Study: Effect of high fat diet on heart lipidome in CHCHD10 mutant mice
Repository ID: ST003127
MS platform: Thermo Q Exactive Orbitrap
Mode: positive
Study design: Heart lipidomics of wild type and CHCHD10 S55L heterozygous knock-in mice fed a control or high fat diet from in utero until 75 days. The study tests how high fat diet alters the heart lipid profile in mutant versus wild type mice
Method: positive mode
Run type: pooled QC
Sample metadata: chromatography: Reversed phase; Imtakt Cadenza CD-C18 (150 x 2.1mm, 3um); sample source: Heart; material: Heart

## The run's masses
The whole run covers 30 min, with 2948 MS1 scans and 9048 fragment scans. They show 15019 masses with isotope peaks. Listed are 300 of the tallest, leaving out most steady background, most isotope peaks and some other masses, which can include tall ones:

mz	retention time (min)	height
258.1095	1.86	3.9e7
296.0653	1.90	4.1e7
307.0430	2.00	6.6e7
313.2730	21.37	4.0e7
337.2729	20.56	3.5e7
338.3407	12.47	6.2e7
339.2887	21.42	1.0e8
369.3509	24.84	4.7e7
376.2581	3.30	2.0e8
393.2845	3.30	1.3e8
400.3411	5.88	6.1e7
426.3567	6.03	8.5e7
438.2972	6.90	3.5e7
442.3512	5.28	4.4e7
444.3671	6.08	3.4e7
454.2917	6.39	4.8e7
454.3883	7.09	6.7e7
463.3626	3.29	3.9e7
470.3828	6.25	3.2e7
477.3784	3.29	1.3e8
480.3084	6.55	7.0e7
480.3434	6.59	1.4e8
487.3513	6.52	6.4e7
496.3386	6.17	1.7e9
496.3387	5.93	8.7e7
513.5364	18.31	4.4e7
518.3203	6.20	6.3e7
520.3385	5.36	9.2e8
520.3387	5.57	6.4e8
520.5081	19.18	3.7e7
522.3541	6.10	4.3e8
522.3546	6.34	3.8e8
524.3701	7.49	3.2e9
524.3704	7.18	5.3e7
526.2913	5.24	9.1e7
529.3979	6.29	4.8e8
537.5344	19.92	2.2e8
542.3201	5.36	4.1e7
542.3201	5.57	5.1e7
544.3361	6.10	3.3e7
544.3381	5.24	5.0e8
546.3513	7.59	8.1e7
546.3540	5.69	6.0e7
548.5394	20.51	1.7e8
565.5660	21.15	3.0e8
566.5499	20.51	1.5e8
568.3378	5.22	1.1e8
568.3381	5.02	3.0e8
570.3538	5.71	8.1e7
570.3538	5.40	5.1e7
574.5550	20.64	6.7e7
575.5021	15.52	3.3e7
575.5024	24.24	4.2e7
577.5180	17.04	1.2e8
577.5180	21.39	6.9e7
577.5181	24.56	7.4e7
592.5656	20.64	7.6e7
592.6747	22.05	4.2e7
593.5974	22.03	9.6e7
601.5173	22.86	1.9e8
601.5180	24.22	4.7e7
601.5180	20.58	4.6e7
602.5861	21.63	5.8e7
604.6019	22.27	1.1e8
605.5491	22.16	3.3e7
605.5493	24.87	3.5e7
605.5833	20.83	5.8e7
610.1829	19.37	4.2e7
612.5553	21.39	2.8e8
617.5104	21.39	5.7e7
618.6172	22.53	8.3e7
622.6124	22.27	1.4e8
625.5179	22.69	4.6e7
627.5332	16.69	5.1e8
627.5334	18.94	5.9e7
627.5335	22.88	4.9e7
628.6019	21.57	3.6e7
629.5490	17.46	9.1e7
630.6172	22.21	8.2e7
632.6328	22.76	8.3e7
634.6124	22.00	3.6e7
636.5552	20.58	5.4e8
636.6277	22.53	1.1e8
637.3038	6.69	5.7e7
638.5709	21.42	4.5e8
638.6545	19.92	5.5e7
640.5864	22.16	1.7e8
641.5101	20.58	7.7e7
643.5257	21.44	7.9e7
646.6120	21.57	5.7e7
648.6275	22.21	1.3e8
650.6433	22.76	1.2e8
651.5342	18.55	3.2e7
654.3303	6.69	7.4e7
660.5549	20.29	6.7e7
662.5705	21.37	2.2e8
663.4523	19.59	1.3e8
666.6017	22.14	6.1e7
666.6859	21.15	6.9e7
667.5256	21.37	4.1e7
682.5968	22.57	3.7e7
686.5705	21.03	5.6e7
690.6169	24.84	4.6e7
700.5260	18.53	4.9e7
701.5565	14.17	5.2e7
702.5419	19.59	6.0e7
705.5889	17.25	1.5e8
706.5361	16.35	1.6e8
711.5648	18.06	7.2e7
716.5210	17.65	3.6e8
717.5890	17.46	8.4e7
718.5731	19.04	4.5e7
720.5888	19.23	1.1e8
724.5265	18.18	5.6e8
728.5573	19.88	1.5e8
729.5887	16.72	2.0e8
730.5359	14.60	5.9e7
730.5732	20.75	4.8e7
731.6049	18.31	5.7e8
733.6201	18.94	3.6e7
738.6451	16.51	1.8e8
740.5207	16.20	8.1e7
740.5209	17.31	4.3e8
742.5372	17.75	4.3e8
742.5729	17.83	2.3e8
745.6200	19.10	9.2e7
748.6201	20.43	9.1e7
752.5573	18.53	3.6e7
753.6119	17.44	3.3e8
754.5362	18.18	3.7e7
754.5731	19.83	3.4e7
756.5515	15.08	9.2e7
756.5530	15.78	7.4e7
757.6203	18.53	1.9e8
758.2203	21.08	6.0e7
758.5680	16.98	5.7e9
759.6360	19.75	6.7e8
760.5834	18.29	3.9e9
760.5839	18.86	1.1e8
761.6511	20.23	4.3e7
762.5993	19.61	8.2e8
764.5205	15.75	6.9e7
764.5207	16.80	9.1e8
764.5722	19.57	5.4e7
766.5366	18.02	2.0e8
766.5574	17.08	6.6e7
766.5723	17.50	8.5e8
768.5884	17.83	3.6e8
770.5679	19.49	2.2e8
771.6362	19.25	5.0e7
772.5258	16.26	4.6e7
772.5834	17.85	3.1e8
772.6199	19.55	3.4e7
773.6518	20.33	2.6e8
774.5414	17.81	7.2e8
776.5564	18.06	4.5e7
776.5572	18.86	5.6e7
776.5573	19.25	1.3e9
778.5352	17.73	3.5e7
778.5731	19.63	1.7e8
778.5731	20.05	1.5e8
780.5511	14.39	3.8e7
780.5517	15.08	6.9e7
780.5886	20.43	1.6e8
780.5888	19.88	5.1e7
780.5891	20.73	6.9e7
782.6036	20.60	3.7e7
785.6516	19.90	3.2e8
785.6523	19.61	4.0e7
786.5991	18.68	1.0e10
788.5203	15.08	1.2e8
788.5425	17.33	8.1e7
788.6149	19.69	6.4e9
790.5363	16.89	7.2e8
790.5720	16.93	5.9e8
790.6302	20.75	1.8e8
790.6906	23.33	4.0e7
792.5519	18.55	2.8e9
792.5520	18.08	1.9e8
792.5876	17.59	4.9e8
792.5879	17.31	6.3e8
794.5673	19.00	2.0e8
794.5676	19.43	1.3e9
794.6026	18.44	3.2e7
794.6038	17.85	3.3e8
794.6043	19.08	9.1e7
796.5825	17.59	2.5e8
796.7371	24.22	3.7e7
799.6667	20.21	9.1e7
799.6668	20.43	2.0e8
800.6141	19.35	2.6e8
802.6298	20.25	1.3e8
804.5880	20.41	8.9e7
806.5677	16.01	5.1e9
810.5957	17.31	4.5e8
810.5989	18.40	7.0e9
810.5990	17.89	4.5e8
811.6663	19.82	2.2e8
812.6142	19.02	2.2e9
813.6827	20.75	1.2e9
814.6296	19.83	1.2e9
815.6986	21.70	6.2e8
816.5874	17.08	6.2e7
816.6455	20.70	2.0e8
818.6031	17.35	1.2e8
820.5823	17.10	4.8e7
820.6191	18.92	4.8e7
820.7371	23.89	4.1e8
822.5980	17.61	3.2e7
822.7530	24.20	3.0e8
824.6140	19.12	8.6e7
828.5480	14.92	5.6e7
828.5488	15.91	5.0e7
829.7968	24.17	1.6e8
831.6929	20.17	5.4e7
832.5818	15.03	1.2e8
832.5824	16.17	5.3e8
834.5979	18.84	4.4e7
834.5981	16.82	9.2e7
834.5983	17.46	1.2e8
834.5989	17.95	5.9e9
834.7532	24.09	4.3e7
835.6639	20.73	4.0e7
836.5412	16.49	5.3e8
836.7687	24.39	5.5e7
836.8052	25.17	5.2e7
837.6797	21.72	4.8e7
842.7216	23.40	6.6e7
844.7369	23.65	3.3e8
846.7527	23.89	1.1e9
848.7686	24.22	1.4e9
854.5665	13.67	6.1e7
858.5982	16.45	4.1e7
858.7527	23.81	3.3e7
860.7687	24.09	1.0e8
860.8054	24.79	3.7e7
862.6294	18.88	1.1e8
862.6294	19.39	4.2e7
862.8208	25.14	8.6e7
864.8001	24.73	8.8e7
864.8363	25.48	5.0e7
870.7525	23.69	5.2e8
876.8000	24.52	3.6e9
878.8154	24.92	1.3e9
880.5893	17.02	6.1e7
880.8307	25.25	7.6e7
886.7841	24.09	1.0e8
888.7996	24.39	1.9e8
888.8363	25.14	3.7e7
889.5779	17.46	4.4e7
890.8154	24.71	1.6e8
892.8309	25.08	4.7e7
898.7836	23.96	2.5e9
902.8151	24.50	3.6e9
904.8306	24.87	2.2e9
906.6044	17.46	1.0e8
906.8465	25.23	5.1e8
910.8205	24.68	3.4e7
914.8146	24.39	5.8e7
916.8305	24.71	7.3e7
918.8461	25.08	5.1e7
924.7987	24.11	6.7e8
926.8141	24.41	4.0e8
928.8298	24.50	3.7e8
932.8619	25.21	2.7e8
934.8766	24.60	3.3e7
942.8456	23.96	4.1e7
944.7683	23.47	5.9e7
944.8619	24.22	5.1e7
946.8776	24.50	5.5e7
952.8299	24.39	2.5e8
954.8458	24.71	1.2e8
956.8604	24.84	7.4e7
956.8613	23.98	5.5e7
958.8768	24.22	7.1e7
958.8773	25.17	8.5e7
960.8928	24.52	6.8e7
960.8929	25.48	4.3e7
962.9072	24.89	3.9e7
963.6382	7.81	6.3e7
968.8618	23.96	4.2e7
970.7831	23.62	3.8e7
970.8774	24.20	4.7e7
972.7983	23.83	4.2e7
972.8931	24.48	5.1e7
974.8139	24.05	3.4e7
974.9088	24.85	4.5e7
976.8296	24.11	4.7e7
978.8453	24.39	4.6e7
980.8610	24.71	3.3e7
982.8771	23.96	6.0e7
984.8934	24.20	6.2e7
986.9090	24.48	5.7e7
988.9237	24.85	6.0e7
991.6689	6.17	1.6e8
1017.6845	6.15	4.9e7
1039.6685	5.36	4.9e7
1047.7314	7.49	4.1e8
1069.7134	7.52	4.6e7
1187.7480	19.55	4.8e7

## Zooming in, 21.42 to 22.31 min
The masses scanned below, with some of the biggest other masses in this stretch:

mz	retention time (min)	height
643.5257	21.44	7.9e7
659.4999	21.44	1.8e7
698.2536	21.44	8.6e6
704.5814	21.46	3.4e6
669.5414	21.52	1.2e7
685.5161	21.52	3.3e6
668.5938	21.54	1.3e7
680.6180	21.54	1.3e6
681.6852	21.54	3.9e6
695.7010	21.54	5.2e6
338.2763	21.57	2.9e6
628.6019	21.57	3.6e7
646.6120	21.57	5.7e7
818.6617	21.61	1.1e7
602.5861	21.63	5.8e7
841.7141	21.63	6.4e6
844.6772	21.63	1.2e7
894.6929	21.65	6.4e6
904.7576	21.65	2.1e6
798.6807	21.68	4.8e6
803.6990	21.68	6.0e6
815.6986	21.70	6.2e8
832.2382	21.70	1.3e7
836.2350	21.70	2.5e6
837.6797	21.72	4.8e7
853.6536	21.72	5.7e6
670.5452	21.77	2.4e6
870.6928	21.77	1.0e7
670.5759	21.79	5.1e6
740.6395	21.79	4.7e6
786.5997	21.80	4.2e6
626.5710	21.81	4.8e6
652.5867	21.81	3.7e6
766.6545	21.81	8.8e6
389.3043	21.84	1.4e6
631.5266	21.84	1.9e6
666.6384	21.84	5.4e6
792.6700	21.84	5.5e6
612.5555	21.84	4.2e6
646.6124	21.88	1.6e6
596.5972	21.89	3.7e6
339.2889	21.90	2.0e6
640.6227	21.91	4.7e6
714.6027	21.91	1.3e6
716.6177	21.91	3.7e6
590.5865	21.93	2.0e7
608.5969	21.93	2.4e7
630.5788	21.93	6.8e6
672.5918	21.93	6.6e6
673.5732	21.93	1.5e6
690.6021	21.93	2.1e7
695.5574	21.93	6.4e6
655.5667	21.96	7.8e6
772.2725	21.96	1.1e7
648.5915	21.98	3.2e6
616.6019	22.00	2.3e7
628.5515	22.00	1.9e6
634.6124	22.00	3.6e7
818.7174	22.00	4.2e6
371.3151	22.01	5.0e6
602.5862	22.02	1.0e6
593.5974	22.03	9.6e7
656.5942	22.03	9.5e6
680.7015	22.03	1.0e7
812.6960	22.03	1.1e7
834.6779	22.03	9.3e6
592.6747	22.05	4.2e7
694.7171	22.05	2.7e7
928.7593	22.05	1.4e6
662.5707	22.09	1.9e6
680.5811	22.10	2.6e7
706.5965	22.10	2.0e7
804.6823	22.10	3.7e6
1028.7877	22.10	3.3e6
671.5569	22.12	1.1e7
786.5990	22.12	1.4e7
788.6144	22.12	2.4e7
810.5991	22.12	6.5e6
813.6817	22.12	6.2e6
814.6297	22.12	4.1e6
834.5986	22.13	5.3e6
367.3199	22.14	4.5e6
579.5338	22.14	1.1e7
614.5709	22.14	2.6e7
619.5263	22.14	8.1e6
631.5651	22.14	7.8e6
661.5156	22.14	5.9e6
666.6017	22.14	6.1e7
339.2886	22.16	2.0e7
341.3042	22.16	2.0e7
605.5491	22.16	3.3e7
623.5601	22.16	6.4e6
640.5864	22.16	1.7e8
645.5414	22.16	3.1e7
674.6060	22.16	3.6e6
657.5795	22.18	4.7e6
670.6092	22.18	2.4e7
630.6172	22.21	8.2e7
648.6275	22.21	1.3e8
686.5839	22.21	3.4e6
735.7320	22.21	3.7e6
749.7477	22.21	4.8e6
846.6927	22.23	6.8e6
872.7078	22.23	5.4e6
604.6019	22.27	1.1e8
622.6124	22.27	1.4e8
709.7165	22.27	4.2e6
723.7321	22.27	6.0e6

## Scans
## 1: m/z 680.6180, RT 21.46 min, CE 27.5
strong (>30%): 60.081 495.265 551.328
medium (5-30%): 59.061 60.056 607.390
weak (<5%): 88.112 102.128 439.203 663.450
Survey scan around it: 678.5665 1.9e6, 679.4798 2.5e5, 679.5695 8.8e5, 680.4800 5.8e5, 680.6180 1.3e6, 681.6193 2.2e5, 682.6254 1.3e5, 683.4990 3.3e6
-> Tentative composition C42H82NO5+. This spectrum alone may not be enough to confirm it. Much of the strong signal is not assigned to this ion.

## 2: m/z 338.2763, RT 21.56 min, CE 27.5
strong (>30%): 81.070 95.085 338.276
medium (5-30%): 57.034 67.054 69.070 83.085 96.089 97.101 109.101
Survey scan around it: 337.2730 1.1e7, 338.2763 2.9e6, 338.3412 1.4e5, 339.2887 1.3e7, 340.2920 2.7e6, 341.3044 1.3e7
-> Tentatively the lipid MG 18:2 (C21H38O4, [M+H-H2O]+). What was isolated is the M+1 isotope of that ion. Estimated probability 0.65.

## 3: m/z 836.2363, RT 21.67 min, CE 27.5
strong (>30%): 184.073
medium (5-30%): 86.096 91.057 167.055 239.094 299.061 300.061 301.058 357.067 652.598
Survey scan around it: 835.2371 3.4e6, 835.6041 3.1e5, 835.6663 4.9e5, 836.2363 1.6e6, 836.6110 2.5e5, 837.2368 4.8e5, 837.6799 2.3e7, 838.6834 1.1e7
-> Fragments with one fitting formula: 86.096 C5H12N+.

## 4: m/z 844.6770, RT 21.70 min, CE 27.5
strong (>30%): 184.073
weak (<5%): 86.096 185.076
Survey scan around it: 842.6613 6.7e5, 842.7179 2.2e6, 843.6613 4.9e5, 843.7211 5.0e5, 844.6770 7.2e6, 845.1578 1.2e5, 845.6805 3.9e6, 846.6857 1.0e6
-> Ion C48H95NO8P+, likely [M+H]+ of C48H94NO8P; structure open. Estimated probability 0.88. Likely class: Glycerophospholipids.

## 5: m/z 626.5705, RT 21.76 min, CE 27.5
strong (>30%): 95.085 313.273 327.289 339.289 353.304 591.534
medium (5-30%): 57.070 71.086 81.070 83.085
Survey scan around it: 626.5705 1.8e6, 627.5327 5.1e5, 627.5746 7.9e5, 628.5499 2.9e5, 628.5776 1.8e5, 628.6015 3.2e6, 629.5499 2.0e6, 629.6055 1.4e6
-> Fragments are those of a diacylglycerol. Mass fits DG 35:1, C38H72O5, as [M+NH4]+.
Peak formulas, by exact mass: m/z 57.070 C4H9+; m/z 71.086 C5H11+; m/z 81.070 C6H9+; m/z 83.085 C6H11+; m/z 95.085 C7H11+; m/z 313.273 C19H37O3+; m/z 327.289 C20H39O3+; m/z 339.289 C21H39O3+; m/z 353.304 C22H41O3+; m/z 591.534 C38H71O4+ (H2O + NH3 lost)

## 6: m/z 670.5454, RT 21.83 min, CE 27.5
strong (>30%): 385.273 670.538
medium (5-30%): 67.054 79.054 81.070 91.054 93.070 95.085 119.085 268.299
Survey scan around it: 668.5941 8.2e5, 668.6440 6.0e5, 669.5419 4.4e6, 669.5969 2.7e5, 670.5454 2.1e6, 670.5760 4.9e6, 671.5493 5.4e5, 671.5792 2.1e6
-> Fragments with one fitting formula: 119.085 C9H11+, 95.085 C7H11+, 93.070 C7H9+, 91.054 C7H7+, 81.070 C6H9+, 79.054 C6H7+, 67.054 C5H7+. The spectrum may be mixed.

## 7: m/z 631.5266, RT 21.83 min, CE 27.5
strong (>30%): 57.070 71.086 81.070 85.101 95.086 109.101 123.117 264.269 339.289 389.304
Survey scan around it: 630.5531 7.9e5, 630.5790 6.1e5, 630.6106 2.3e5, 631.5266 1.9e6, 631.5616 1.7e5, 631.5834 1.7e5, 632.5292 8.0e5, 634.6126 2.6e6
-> Appears at about the same time as scan 5, and the two masses fit one molecule, C38H72O5, as [M+NH4]+ there and [M+Na]+ here. So this ion is probably C38H72NaO5+.
Peak formulas, by exact mass: m/z 57.070 C4H9+; m/z 71.086 C5H11+; m/z 81.070 C6H9+; m/z 85.101 C6H13+; m/z 95.086 C7H11+; m/z 109.101 C8H13+; m/z 123.117 C9H15+; m/z 339.289 C21H39O3+

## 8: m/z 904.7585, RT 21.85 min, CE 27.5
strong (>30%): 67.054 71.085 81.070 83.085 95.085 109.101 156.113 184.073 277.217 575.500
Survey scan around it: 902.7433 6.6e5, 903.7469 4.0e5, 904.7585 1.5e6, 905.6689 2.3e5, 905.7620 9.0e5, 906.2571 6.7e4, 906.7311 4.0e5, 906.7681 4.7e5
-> Fragments with one fitting formula: 156.113 C7H14N3O+, 109.101 C8H13+, 95.085 C7H11+, 83.085 C6H11+, 81.070 C6H9+, 71.085 C5H11+, 67.054 C5H7+.

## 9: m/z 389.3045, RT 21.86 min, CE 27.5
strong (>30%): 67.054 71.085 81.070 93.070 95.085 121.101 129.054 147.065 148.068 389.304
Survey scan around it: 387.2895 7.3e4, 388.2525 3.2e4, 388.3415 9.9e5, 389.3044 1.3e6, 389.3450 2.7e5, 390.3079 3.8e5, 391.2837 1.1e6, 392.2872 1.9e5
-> Ion formula C25H41O3+; adduct and structure open. Estimated probability 1.00.
Peak formulas, by exact mass: m/z 67.054 C5H7+; m/z 71.085 C5H11+; m/z 81.070 C6H9+; m/z 93.070 C7H9+; m/z 95.085 C7H11+; m/z 121.101 C9H13+; m/z 129.054 C6H9O3+; m/z 389.304 C25H41O3+ (precursor)

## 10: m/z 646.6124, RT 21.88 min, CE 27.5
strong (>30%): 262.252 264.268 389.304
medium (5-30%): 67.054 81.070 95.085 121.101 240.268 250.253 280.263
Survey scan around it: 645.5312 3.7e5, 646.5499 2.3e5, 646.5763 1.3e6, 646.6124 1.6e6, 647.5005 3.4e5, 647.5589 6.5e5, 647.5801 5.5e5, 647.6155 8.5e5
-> Lipid: Cer 42:3;O2 (C42H79NO3, [M+H]+). Sum composition; the individual chains are not resolved.
Peak formulas, by exact mass: m/z 67.054 C5H7+; m/z 81.070 C6H9+; m/z 95.085 C7H11+; m/z 121.101 C9H13+; m/z 240.268 C16H34N+; m/z 250.253 C17H32N+; m/z 262.252 C18H32N+; m/z 264.268 C18H34N+; m/z 280.263 C18H34NO+

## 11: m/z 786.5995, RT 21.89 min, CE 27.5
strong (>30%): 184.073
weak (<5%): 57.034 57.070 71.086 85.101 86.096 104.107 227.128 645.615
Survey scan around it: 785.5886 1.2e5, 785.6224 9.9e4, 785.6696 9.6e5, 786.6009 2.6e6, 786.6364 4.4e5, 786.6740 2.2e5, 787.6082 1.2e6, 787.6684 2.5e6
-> Lipid: PC 36:2 (C44H84NO8P, [M+H]+).

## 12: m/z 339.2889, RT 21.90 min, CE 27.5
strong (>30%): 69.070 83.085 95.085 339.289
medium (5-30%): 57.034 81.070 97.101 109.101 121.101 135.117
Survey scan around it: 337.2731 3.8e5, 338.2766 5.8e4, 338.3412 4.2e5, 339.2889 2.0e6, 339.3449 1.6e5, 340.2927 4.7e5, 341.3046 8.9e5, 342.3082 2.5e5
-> Ion formula C21H39O3+; adduct and structure open. Estimated probability 1.00. Likely class: Glycerolipids. May be an in-source fragment.
Peak formulas, by exact mass: m/z 57.034 C3H5O+; m/z 69.070 C5H9+; m/z 81.070 C6H9+; m/z 83.085 C6H11+; m/z 95.085 C7H11+; m/z 97.101 C7H13+; m/z 109.101 C8H13+; m/z 121.101 C9H13+; m/z 135.117 C10H15+; m/z 339.289 C21H39O3+ (precursor)

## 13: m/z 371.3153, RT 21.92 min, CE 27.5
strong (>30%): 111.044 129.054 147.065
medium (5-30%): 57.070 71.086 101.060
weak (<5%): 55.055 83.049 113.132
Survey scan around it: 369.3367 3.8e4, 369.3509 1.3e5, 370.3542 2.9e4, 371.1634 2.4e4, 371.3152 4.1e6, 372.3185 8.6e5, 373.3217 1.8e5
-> Di(2-ethylhexyl) adipate, C22H42O4, [M+H]+, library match (level 2). SMILES CCCCC(CC)COC(=O)CCCCC(=O)OCC(CC)CCCC. Belongs to Lipids and lipid-like molecules > Fatty Acyls.
Peak formulas, by exact mass: m/z 55.055 C4H7+; m/z 57.070 C4H9+; m/z 71.086 C5H11+; m/z 101.060 C5H9O2+; m/z 111.044 C6H7O2+; m/z 129.054 C6H9O3+; m/z 147.065 C6H11O4+

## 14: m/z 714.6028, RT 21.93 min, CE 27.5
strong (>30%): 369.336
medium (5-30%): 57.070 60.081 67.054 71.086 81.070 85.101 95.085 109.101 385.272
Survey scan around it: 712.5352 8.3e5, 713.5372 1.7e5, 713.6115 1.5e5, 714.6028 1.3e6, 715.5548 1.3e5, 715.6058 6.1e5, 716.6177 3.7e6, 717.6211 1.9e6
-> Ion formula C45H80NO5+; adduct and structure open. Estimated probability 0.96. Likely class: Glycerolipids.
Peak formulas, by exact mass: m/z 57.070 C4H9+; m/z 67.054 C5H7+; m/z 71.086 C5H11+; m/z 81.070 C6H9+; m/z 85.101 C6H13+; m/z 95.085 C7H11+; m/z 109.101 C8H13+; m/z 369.336 C23H45O3+; m/z 385.272 C25H37O3+

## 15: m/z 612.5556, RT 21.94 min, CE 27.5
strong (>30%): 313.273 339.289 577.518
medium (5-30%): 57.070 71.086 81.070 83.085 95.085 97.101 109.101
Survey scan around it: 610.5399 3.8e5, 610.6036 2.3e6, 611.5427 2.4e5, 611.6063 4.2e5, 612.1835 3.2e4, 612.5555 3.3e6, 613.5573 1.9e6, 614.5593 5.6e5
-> diacylglycerol; DG 16:0_18:1; C37H70O5; [M+NH4]+.
Peak formulas, by exact mass: m/z 57.070 C4H9+; m/z 71.086 C5H11+; m/z 81.070 C6H9+; m/z 83.085 C6H11+; m/z 95.085 C7H11+; m/z 97.101 C7H13+; m/z 109.101 C8H13+; m/z 313.273 C19H37O3+; m/z 339.289 C21H39O3+; m/z 577.518 C37H69O4+ (H2O + NH3 lost)

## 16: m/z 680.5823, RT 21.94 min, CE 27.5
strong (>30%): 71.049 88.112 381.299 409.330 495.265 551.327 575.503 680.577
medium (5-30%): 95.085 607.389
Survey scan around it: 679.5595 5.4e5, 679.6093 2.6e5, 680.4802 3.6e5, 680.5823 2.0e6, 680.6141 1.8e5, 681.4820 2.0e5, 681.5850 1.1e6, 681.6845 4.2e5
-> Ion formula C41H78NO6+; adduct and structure open. Estimated probability 0.98. Likely class: Glycerolipids.
Peak formulas, by exact mass: m/z 71.049 C4H7O+; m/z 95.085 C7H11+; m/z 381.299 C23H41O4+; m/z 409.330 C25H45O4+; m/z 575.503 C37H67O4+; m/z 680.577 C41H78NO6+ (precursor)

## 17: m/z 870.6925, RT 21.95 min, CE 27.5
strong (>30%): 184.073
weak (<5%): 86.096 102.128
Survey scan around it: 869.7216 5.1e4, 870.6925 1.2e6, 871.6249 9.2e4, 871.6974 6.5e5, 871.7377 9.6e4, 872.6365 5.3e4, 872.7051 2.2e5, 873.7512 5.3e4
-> Ion C50H97NO8P+, likely [M+H]+ of C50H96NO8P; structure open. Estimated probability 0.91. Likely class: Glycerophospholipids.

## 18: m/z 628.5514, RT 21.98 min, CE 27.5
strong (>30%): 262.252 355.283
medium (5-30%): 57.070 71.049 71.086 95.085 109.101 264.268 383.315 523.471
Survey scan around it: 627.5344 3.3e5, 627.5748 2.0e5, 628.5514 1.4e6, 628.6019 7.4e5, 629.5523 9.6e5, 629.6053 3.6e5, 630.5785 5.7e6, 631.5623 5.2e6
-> Ion formula C37H74NO6+; adduct and structure open. Estimated probability 0.94. Likely class: Glycerolipids.
Peak formulas, by exact mass: m/z 57.070 C4H9+; m/z 71.049 C4H7O+; m/z 71.086 C5H11+; m/z 95.085 C7H11+; m/z 109.101 C8H13+; m/z 262.252 C18H32N+; m/z 264.268 C18H34N+; m/z 355.283 C21H39O4+; m/z 383.315 C23H43O4+; m/z 523.471 C33H63O4+

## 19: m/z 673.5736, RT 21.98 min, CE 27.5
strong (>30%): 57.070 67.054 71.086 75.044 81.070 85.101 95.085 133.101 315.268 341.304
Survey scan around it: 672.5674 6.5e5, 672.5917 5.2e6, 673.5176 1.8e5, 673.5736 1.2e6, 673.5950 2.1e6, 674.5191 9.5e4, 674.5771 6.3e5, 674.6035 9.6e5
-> Tentative formulas, best first: C43H77O5+, score 0.66. If right, neutral C43H76O5, [M+H]+. Assuming C43H77O5+: fragment formulas: 341.304 C21H41O3+, 315.268 C22H35O+, 133.101 C10H13+, 95.085 C7H11+, 85.101 C6H13+, 81.070 C6H9+, 75.044 C3H7O2+, 71.086 C5H11+, 67.054 C5H7+, 57.070 C4H9+. The spectrum may be mixed.

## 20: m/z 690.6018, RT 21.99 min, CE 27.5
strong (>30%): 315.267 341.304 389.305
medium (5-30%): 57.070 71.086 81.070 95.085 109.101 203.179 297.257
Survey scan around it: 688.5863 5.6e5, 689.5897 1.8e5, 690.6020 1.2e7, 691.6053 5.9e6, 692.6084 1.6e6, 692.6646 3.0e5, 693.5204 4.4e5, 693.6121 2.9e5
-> [M+NH4]+ of DG 18:0_22:4, C43H76O5 (rule-based lipid annotation).
Peak formulas, by exact mass: m/z 57.070 C4H9+; m/z 71.086 C5H11+; m/z 81.070 C6H9+; m/z 95.085 C7H11+; m/z 109.101 C8H13+; m/z 203.179 C15H23+; m/z 297.257 C22H33+; m/z 315.267 C22H35O+; m/z 341.304 C21H41O3+; m/z 389.305 C25H41O3+

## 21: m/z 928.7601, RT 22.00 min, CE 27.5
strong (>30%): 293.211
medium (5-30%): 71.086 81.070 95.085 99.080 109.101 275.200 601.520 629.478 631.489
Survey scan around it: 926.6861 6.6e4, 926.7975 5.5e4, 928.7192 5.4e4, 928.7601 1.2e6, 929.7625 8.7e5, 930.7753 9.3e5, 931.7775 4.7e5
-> Tentative composition C57H102NO8+.
Peak formulas, by exact mass: m/z 71.086 C5H11+; m/z 81.070 C6H9+; m/z 95.085 C7H11+; m/z 99.080 C6H11O+; m/z 109.101 C8H13+; m/z 275.200 C18H27O2+; m/z 293.211 C18H29O3+; m/z 601.520 C39H69O4+; m/z 629.478 C39H65O6+

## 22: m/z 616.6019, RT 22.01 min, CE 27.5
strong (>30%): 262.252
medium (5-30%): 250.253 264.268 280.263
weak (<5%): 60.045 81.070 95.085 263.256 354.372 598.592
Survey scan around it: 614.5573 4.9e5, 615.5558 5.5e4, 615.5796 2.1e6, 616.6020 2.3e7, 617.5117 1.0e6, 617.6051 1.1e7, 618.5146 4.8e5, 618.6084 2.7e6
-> Ion formula C41H78NO2+; adduct and structure open. Estimated probability 0.99. Likely class: Fatty Acyls.
Peak formulas, by exact mass: m/z 250.253 C17H32N+; m/z 262.252 C18H32N+; m/z 264.268 C18H34N+; m/z 280.263 C18H34NO+

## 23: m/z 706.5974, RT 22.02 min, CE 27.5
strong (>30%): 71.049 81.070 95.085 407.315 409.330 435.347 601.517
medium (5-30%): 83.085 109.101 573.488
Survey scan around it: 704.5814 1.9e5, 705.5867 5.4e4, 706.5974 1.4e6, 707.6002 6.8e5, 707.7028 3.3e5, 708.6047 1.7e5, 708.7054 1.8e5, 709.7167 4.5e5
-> triacylglycerol; TG 40:3; C43H76O6; [M+NH4]+.
Peak formulas, by exact mass: m/z 71.049 C4H7O+; m/z 81.070 C6H9+; m/z 83.085 C6H11+; m/z 95.085 C7H11+; m/z 109.101 C8H13+; m/z 407.315 C25H43O4+; m/z 409.330 C25H45O4+; m/z 435.347 C27H47O4+; m/z 573.488 C37H65O4+; m/z 601.517 C39H69O4+

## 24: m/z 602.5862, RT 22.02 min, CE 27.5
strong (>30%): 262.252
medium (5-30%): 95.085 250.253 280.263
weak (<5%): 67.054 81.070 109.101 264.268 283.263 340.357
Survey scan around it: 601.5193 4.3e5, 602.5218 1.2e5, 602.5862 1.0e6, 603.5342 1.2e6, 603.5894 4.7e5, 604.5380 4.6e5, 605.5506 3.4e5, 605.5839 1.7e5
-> Ion formula C40H76NO2+; adduct and structure open. Estimated probability 1.00. Likely class: Fatty Acyls.
Peak formulas, by exact mass: m/z 95.085 C7H11+; m/z 250.253 C17H32N+; m/z 262.252 C18H32N+; m/z 264.268 C18H34N+; m/z 280.263 C18H34NO+

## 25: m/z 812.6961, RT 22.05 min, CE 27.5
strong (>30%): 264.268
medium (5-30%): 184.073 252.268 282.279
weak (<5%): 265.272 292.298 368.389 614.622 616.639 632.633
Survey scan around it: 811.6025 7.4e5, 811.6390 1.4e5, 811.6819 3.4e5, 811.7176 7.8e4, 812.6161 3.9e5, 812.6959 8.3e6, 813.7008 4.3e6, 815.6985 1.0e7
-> hexosylceramide; HexCer 18:1;O2/24:0; C48H93NO8; [M+H]+.
Peak formulas, by exact mass: m/z 252.268 C17H34N+; m/z 264.268 C18H34N+; m/z 282.279 C18H36NO+

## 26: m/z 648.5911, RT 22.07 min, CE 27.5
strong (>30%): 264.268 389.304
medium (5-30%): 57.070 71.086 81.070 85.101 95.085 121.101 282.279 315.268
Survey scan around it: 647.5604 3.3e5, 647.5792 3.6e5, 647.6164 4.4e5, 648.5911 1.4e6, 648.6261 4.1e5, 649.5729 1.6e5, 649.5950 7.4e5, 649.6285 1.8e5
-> Ion formula C41H78NO4+; adduct and structure open. This ion alone may not settle the call. Estimated probability 0.95.
Peak formulas, by exact mass: m/z 57.070 C4H9+; m/z 71.086 C5H11+; m/z 81.070 C6H9+; m/z 85.101 C6H13+; m/z 95.085 C7H11+; m/z 121.101 C9H13+; m/z 264.268 C18H34N+; m/z 282.279 C18H36NO+; m/z 315.268 C22H35O+

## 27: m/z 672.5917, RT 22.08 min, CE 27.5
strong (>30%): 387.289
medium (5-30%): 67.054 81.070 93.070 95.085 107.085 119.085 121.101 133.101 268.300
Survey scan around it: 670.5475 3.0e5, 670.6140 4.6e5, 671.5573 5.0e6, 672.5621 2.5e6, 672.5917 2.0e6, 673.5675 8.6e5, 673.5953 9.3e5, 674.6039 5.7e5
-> Ion formula C43H78NO4+; adduct and structure open. This ion alone may not settle the call. Estimated probability 0.93.
Peak formulas, by exact mass: m/z 67.054 C5H7+; m/z 81.070 C6H9+; m/z 93.070 C7H9+; m/z 95.085 C7H11+; m/z 107.085 C8H11+; m/z 119.085 C9H11+; m/z 121.101 C9H13+; m/z 133.101 C10H13+; m/z 268.300 C18H38N+; m/z 387.289 C25H39O3+

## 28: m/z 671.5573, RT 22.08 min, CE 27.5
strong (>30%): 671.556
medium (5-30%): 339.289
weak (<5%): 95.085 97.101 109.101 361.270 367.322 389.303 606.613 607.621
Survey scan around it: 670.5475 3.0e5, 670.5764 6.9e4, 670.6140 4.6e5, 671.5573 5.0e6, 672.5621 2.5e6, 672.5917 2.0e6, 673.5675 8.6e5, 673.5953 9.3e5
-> Ion C41H76NaO5+, likely [M+Na]+ of C41H76O5; structure open. Estimated probability 0.93. Likely class: Glycerolipids.
Peak formulas, by exact mass: m/z 95.085 C7H11+; m/z 97.101 C7H13+; m/z 109.101 C8H13+; m/z 339.289 C21H39O3+; m/z 361.270 C21H38NaO3+; m/z 671.556 C41H76NaO5+ (precursor)

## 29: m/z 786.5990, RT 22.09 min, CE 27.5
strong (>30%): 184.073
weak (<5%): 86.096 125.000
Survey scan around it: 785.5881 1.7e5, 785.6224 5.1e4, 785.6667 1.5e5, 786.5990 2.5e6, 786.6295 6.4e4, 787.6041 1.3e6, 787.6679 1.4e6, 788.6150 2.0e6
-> Ion formula C44H85NO8P+; adduct and structure open. Estimated probability 1.00. Likely class: Glycerophospholipids.

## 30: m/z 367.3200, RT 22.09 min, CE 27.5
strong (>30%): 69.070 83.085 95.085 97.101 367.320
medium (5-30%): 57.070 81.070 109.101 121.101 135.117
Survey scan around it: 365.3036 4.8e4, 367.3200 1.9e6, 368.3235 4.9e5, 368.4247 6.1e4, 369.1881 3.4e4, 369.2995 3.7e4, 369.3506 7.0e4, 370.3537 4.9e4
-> Ion formula C23H43O3+; adduct and structure open. Estimated probability 1.00. Likely class: Glycerolipids.
Peak formulas, by exact mass: m/z 57.070 C4H9+; m/z 69.070 C5H9+; m/z 81.070 C6H9+; m/z 83.085 C6H11+; m/z 95.085 C7H11+; m/z 97.101 C7H13+; m/z 109.101 C8H13+; m/z 121.101 C9H13+; m/z 135.117 C10H15+; m/z 367.320 C23H43O3+ (precursor)

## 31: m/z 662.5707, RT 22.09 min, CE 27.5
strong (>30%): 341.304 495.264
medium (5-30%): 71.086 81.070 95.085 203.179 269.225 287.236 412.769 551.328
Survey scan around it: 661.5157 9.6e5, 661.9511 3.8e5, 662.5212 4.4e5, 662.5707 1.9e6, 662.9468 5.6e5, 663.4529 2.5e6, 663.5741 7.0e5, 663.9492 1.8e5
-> Tentative composition C41H76NO5+.
Peak formulas, by exact mass: m/z 71.086 C5H11+; m/z 81.070 C6H9+; m/z 95.085 C7H11+; m/z 203.179 C15H23+; m/z 269.225 C20H29+; m/z 287.236 C20H31O+; m/z 341.304 C21H41O3+

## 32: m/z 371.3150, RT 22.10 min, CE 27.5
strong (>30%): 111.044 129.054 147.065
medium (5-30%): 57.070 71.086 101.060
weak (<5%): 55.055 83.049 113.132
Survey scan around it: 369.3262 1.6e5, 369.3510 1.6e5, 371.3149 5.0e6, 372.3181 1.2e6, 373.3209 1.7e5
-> Neutral formula C22H42O4 ([M+H]+); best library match Di(2-ethylhexyl) adipate, SMILES CCCCC(CC)COC(=O)CCCCC(=O)OCC(CC)CCCC. Belongs to Lipids and lipid-like molecules / Fatty Acyls.
Peak formulas, by exact mass: m/z 55.055 C4H7+; m/z 57.070 C4H9+; m/z 71.086 C5H11+; m/z 101.060 C5H9O2+; m/z 111.044 C6H7O2+; m/z 129.054 C6H9O3+; m/z 147.065 C6H11O4+

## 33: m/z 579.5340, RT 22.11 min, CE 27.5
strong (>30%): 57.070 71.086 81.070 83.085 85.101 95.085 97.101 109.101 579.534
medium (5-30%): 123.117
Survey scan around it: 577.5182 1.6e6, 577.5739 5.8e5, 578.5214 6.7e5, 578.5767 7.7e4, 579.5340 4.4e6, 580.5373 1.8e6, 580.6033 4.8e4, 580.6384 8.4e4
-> Ion formula C37H71O4+; adduct and structure open. Estimated probability 1.00. Likely class: Glycerolipids.
Peak formulas, by exact mass: m/z 57.070 C4H9+; m/z 71.086 C5H11+; m/z 81.070 C6H9+; m/z 83.085 C6H11+; m/z 85.101 C6H13+; m/z 95.085 C7H11+; m/z 97.101 C7H13+; m/z 109.101 C8H13+; m/z 123.117 C9H15+; m/z 579.534 C37H71O4+ (precursor)

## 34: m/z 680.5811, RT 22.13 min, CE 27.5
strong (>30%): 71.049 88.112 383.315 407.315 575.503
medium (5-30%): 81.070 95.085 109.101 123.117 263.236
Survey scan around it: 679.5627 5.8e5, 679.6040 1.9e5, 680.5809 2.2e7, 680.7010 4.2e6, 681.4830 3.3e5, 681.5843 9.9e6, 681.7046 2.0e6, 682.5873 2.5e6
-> Ion formula C41H78NO6+; adduct and structure open. Estimated probability 0.99. Likely class: Glycerolipids.
Peak formulas, by exact mass: m/z 71.049 C4H7O+; m/z 81.070 C6H9+; m/z 95.085 C7H11+; m/z 109.101 C8H13+; m/z 123.117 C9H15+; m/z 263.236 C18H31O+; m/z 383.315 C23H43O4+; m/z 407.315 C25H43O4+; m/z 575.503 C37H67O4+

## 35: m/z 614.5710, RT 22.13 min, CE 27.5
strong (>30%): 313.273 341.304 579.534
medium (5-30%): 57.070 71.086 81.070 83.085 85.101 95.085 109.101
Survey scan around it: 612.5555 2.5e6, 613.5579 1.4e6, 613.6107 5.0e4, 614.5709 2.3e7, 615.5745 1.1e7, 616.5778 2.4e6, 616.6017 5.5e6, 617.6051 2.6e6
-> The fragments point to diacylglycerol: DG 16:0_18:0, C37H72O5, [M+NH4]+. The spectrum gives chain length, not branching or attachment site.
Peak formulas, by exact mass: m/z 57.070 C4H9+; m/z 71.086 C5H11+; m/z 81.070 C6H9+; m/z 83.085 C6H11+; m/z 85.101 C6H13+; m/z 95.085 C7H11+; m/z 109.101 C8H13+; m/z 313.273 C19H37O3+; m/z 341.304 C21H41O3+; m/z 579.534 C37H71O4+ (H2O + NH3 lost)

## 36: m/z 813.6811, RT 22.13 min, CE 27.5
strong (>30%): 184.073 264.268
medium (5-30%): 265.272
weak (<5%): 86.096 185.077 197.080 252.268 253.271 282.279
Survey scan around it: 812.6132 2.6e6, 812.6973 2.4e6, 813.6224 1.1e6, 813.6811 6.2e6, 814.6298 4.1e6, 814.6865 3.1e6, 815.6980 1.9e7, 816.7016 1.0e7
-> Fragments are those of a sphingomyelin. Mass fits SM 42:2;O2, C47H93N2O6P, as [M+H]+.
Peak formulas, by exact mass: m/z 264.268 C18H34N+

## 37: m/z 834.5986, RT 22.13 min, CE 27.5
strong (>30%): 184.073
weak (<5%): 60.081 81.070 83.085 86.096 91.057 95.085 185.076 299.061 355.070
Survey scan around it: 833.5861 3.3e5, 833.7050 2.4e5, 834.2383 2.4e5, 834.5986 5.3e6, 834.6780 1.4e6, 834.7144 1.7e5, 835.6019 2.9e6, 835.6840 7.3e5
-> phosphatidylcholine; PC 40:6; C48H84NO8P; [M+H]+.

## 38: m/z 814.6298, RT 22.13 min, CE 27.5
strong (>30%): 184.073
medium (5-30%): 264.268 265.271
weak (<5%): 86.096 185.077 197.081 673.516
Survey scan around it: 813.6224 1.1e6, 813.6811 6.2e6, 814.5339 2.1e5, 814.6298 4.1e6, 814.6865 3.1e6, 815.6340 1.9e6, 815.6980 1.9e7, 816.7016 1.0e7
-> phosphatidylcholine; PC 38:2; C46H88NO8P; [M+H]+.
Peak formulas, by exact mass: m/z 264.268 C18H34N+

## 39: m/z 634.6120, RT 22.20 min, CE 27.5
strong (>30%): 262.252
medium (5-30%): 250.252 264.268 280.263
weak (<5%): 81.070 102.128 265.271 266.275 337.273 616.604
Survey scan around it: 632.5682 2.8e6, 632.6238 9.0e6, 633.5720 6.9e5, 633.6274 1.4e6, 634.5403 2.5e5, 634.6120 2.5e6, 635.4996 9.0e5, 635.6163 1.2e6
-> Ion C41H80NO3+, likely [M+H]+ of C41H79NO3; structure open. Estimated probability 0.95. Likely class: Fatty Acyls.
Peak formulas, by exact mass: m/z 250.252 C17H32N+; m/z 262.252 C18H32N+; m/z 264.268 C18H34N+; m/z 280.263 C18H34NO+

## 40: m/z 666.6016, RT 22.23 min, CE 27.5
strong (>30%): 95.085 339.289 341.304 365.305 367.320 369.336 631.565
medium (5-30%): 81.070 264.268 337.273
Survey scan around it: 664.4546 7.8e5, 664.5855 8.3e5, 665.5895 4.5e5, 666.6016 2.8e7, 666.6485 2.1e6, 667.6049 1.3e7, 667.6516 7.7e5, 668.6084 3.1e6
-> Elutes with scan 28, and the two masses fit one molecule, C41H76O5, as [M+Na]+ there and [M+NH4]+ here. That would make the ion C41H80NO5+.
Peak formulas, by exact mass: m/z 81.070 C6H9+; m/z 95.085 C7H11+; m/z 264.268 C18H34N+; m/z 337.273 C21H37O3+; m/z 339.289 C21H39O3+; m/z 341.304 C21H41O3+; m/z 365.305 C23H41O3+; m/z 367.320 C23H43O3+; m/z 369.336 C23H45O3+; m/z 631.565 C41H75O4+ (H2O + NH3 lost)

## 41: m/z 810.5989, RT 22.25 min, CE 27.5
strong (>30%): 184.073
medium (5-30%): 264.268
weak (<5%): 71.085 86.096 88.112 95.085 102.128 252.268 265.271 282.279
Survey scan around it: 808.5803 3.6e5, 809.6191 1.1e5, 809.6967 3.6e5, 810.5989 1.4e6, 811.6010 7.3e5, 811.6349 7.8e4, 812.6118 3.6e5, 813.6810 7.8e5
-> Lipid PC 38:4 (C46H84NO8P, [M+H]+); chains and positions are not fixed. Estimated probability 0.97.
Peak formulas, by exact mass: m/z 86.096 C5H12N+; m/z 264.268 C18H34N+

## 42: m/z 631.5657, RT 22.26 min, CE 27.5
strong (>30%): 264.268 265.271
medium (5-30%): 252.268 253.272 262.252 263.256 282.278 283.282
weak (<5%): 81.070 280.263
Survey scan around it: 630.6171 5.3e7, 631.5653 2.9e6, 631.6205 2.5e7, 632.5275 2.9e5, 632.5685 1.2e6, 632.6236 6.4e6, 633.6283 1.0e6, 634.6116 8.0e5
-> Tentative composition C41H75O4+. A better scan would help confirm this. Much of the strong signal is not assigned to this ion. The spectrum may be mixed.

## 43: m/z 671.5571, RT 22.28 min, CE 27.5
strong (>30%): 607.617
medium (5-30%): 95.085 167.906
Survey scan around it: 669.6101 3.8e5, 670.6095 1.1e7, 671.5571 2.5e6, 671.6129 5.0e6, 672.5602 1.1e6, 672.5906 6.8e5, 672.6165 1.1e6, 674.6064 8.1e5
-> Ion formula C41H76NaO5+; adduct and structure open. A better scan would help confirm this. The spectrum may be mixed.

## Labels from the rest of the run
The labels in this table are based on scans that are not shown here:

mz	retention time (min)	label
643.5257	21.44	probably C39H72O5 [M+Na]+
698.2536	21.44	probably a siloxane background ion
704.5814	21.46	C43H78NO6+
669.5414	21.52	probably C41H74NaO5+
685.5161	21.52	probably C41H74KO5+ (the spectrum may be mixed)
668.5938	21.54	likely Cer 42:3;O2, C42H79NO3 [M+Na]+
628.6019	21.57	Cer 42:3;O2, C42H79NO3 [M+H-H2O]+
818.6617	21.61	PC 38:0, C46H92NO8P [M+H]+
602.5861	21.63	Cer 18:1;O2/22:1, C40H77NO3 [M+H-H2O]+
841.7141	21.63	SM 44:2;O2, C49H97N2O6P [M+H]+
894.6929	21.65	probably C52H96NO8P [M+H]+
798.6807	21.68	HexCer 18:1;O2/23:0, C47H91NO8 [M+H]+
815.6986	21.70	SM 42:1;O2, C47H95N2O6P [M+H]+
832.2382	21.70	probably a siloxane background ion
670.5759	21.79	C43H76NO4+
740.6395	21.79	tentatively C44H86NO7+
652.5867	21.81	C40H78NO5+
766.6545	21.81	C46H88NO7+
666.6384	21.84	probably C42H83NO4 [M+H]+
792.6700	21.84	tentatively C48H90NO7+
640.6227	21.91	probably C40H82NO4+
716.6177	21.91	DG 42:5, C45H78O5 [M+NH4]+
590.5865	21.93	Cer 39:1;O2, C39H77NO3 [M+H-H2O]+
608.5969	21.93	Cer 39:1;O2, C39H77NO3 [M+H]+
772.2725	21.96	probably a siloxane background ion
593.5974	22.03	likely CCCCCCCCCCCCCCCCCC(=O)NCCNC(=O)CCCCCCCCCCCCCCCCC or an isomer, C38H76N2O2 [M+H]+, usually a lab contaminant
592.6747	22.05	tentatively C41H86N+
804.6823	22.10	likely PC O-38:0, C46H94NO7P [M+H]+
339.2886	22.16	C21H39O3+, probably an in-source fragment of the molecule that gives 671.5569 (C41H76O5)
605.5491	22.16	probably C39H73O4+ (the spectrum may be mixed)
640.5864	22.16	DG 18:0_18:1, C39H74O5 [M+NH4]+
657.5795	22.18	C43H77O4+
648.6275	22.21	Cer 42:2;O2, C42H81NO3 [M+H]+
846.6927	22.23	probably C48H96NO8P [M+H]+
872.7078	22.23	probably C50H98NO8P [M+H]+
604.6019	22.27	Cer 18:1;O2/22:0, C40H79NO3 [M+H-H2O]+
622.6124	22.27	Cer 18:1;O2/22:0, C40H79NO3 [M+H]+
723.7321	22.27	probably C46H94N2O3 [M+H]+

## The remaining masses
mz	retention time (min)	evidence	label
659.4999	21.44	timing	probably [M+K]+ of the molecule that gives 643.5257 (C39H72O5)
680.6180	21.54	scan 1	tentatively C42H82NO5+ (the spectrum may be mixed)
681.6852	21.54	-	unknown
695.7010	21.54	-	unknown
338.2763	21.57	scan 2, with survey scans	probably an isotope peak of 337.2730
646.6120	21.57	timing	probably [M+H]+ of the molecule that gives 668.5938 (likely Cer 42:3;O2)
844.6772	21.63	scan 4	probably C48H94NO8P [M+H]+
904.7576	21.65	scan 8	unknown
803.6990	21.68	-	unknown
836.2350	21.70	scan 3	unknown
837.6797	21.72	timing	probably [M+Na]+ of the molecule that gives 815.6986 (SM 42:1;O2)
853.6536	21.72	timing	probably [M+K]+ of the molecule that gives 815.6986 (SM 42:1;O2)
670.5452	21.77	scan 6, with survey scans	probably an isotope peak of 669.5418
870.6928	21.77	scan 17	probably C50H96NO8P [M+H]+
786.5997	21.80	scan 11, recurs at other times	PC 36:2, C44H84NO8P [M+H]+ (perhaps background, or a peak's tail)
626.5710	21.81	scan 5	DG 35:1, C38H72O5 [M+NH4]+
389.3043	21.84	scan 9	C25H41O3+
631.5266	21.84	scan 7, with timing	probably [M+Na]+ of the molecule that gives 626.5710 (DG 35:1)
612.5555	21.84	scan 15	DG 16:0_18:1, C37H70O5 [M+NH4]+
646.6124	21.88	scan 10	Cer 42:3;O2, C42H79NO3 [M+H]+
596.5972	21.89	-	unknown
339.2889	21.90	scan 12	C21H39O3+
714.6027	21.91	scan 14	C45H80NO5+
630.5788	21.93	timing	probably [M+Na]+ of the molecule that gives 608.5969 (Cer 39:1;O2)
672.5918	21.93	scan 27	probably C43H78NO4+
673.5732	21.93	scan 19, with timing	probably [M+H]+ of the molecule that gives 690.6021 (DG 18:0_22:4)
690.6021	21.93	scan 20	DG 18:0_22:4, C43H76O5 [M+NH4]+
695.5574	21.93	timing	probably [M+Na]+ of the molecule that gives 690.6021 (DG 18:0_22:4)
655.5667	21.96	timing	probably [M+H-H2O]+ of the molecule that gives 690.6021 (DG 18:0_22:4)
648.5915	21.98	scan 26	probably C41H78NO4+
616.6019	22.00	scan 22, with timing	probably [M+H-H2O]+ of the molecule that gives 634.6124 (C41H79NO3)
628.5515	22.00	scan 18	C37H74NO6+
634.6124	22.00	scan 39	probably C41H79NO3 [M+H]+
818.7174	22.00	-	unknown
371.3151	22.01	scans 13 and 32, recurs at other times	putatively Di(2-ethylhexyl) adipate, C22H42O4 [M+H]+, usually a lab contaminant (perhaps background, or a peak's tail)
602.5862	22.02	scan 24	C40H76NO2+
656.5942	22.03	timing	probably [M+Na]+ of the molecule that gives 634.6124 (C41H79NO3)
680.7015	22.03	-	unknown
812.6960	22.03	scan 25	HexCer 18:1;O2/24:0, C48H93NO8 [M+H]+
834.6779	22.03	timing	probably [M+Na]+ of the molecule that gives 812.6960 (HexCer 18:1;O2/24:0)
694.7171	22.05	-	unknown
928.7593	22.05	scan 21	tentatively C57H102NO8+
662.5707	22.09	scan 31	tentatively C41H76NO5+
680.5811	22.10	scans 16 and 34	C41H78NO6+
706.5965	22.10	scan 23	TG 40:3, C43H76O6 [M+NH4]+
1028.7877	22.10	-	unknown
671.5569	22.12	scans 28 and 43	probably C41H76O5 [M+Na]+
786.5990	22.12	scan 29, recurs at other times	C44H85NO8P+ (perhaps background, or a peak's tail)
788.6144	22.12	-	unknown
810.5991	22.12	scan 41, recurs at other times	PC 38:4, C46H84NO8P [M+H]+ (perhaps background, or a peak's tail)
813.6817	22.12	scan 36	SM 42:2;O2, C47H93N2O6P [M+H]+
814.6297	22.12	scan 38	PC 38:2, C46H88NO8P [M+H]+
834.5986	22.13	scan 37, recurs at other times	PC 40:6, C48H84NO8P [M+H]+ (perhaps background, or a peak's tail)
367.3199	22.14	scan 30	C23H43O3+
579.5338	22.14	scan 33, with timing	probably [M+H-H2O]+ of the molecule that gives 614.5709 (DG 16:0_18:0)
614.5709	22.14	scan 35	DG 16:0_18:0, C37H72O5 [M+NH4]+
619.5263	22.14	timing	probably [M+Na]+ of the molecule that gives 614.5709 (DG 16:0_18:0)
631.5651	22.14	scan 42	tentatively C41H75O4+ (the spectrum may be mixed)
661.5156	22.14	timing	probably [M+K]+ of the molecule that gives 640.5864 (DG 18:0_18:1)
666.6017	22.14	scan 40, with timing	probably [M+NH4]+ of the molecule that gives 671.5569 (C41H76O5)
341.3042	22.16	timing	probably an in-source fragment of the molecule that gives 614.5709 (DG 16:0_18:0)
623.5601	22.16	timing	probably [M+H]+ of the molecule that gives 640.5864 (DG 18:0_18:1)
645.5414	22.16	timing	probably [M+Na]+ of the molecule that gives 640.5864 (DG 18:0_18:1)
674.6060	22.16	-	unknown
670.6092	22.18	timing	probably [M+Na]+ of the molecule that gives 648.6275 (Cer 42:2;O2)
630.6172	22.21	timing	probably [M+H-H2O]+ of the molecule that gives 648.6275 (Cer 42:2;O2)
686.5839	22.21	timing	probably [M+K]+ of the molecule that gives 648.6275 (Cer 42:2;O2)
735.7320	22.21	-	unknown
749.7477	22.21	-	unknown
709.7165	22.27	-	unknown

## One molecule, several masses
- At 21.44 min, 2 masses probably come from one molecule, C39H72O5: 643.5257 [M+Na]+ and 659.4999 [M+K]+.
- At 21.54 min, 2 masses probably come from one molecule, likely Cer 42:3;O2 (C42H79NO3): 668.5938 [M+Na]+ and 646.6120 [M+H]+.
- At 21.70 min, 3 masses probably come from one molecule, SM 42:1;O2 (C47H95N2O6P): 815.6986 [M+H]+, 837.6797 [M+Na]+ and 853.6536 [M+K]+.
- At 21.81 min, 2 masses probably come from one molecule, DG 35:1 (C38H72O5): 626.5710 [M+NH4]+ and 631.5266 [M+Na]+.
- At 21.93 min, 4 masses probably come from one molecule, DG 18:0_22:4 (C43H76O5): 690.6021 [M+NH4]+, 673.5732 [M+H]+, 695.5574 [M+Na]+ and 655.5667 [M+H-H2O]+.
- At 21.93 min, 2 masses probably come from one molecule, Cer 39:1;O2 (C39H77NO3): 608.5969 [M+H]+ and 630.5788 [M+Na]+.
- At 22.00 min, 3 masses probably come from one molecule, C41H79NO3: 634.6124 [M+H]+, 656.5942 [M+Na]+ and 616.6019 [M+H-H2O]+.
- At 22.03 min, 2 masses probably come from one molecule, HexCer 18:1;O2/24:0 (C48H93NO8): 812.6960 [M+H]+ and 834.6779 [M+Na]+.
- At 22.12 min, 3 masses probably come from one molecule, C41H76O5: 671.5569 [M+Na]+, 666.6017 [M+NH4]+ and 339.2886 fragment.
- At 22.14 min, 4 masses probably come from one molecule, DG 16:0_18:0 (C37H72O5): 614.5709 [M+NH4]+, 619.5263 [M+Na]+, 579.5338 [M+H-H2O]+ and 341.3042 fragment.
- At 22.16 min, 4 masses probably come from one molecule, DG 18:0_18:1 (C39H74O5): 640.5864 [M+NH4]+, 623.5601 [M+H]+, 645.5414 [M+Na]+ and 661.5156 [M+K]+.
- At 22.21 min, 4 masses probably come from one molecule, Cer 42:2;O2 (C42H81NO3): 648.6275 [M+H]+, 670.6092 [M+Na]+, 686.5839 [M+K]+ and 630.6172 [M+H-H2O]+.